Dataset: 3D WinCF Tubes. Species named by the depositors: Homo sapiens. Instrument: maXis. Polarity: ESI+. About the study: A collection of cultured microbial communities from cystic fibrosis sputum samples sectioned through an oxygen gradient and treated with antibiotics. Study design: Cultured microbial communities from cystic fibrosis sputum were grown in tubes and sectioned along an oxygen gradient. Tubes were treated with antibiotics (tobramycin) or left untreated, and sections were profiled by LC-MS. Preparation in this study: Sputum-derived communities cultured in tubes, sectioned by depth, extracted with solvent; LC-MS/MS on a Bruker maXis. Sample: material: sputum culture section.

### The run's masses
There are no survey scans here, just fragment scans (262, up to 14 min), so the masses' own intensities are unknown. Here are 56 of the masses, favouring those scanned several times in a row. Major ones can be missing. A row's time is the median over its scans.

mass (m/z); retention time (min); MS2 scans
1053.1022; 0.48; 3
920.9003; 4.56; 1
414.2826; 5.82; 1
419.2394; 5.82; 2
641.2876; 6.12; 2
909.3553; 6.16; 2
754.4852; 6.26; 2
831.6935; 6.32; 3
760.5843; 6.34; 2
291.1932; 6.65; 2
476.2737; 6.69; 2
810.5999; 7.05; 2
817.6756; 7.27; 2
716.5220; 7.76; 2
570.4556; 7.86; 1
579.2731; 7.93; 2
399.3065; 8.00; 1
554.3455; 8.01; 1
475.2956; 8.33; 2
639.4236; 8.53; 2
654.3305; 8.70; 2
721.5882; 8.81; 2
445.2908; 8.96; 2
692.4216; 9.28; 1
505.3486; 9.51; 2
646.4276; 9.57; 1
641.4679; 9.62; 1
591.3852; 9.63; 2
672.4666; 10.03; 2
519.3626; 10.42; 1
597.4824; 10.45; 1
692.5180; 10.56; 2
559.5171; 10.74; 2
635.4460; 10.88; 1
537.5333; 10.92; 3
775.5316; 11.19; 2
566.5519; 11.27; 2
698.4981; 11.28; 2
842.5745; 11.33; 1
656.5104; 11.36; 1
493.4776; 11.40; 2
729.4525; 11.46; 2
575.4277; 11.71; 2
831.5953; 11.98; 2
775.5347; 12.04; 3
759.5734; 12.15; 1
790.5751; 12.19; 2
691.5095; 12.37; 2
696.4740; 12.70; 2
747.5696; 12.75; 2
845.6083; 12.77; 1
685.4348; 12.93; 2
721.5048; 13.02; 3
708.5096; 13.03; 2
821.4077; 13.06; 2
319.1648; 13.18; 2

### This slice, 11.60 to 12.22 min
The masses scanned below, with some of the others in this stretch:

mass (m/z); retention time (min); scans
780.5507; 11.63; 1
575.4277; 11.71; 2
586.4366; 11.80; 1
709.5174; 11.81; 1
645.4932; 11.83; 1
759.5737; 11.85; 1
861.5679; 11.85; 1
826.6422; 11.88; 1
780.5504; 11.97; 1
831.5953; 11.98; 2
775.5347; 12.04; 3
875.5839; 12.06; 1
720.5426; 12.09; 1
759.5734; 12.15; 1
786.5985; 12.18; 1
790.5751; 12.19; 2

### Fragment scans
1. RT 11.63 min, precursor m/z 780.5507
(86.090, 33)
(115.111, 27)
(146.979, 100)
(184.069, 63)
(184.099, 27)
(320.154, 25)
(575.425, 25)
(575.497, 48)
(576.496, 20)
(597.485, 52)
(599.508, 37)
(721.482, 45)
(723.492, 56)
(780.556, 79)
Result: The ion is C42H80NNaO8P+. Confidence 1.00.
Fragment ions: m/z 115.111 C7H15O+ | m/z 599.508 C34H73NaO4P+ | m/z 721.482 C39H71NaO8P+ (C3H9N lost) | m/z 723.492 C39H73NaO8P+ (C3H7N lost) | m/z 780.556 C42H80NNaO8P+ (precursor)

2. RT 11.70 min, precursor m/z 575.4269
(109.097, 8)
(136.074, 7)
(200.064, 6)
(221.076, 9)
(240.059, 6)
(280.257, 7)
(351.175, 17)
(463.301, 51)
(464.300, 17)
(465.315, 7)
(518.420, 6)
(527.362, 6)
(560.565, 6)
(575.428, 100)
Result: Tentative composition C33H60NaO6+. Confidence 0.55.
Fragment ions: m/z 221.076 C10H14NaO4+ | m/z 351.175 C17H28NaO6+ | m/z 463.301 C25H44NaO6+ | m/z 465.315 C25H46NaO6+ | m/z 575.428 C33H60NaO6+ (precursor)

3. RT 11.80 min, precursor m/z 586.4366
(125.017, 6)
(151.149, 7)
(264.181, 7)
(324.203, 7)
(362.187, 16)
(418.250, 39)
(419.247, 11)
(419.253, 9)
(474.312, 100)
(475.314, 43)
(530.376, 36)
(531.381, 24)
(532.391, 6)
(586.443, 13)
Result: Tentative composition C38H56N3O2+. Confidence 0.58.
Fragment ions: m/z 362.187 C22H24N3O2+ | m/z 418.250 C26H32N3O2+ | m/z 474.312 C30H40N3O2+ | m/z 530.376 C34H48N3O2+ (C4H8 lost) | m/z 532.391 C34H50N3O2+ (C4H6 lost)

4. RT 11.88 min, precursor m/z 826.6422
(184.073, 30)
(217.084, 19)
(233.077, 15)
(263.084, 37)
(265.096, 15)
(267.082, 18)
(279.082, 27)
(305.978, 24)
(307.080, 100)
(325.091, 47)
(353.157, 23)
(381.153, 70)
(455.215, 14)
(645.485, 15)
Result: Unknown.

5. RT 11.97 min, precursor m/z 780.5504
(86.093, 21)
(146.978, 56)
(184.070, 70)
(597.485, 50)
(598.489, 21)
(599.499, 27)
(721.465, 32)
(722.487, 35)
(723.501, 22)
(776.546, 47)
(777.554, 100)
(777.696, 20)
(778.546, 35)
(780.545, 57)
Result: Tentative composition C42H80NNaO8P+.

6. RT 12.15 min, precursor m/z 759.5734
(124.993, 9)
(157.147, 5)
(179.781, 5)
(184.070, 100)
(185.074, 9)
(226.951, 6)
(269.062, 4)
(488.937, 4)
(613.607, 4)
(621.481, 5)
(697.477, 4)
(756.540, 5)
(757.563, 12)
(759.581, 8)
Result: The ion is C42H81NO8P+. What was isolated is the M+1 isotope of that ion.

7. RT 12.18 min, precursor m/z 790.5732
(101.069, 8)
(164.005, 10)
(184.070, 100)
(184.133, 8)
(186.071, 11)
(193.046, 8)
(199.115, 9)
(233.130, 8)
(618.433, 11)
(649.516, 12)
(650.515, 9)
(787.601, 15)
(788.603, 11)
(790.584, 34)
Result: Tentative composition C46H81NO7P+.

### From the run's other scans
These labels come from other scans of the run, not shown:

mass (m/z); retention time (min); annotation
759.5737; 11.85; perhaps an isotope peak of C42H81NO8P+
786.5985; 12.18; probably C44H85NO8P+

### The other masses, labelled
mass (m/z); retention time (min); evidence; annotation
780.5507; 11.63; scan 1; C42H80NNaO8P+
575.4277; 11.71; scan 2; tentatively C33H60NaO6+
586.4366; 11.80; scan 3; tentatively C38H56N3O2+
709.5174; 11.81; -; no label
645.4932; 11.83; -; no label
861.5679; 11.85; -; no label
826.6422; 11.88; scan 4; no label
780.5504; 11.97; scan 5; tentatively C42H80NNaO8P+
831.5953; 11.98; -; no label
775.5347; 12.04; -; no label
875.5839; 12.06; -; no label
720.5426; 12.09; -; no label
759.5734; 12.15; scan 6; perhaps an isotope peak of C42H81NO8P+
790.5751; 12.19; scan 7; tentatively C46H81NO7P+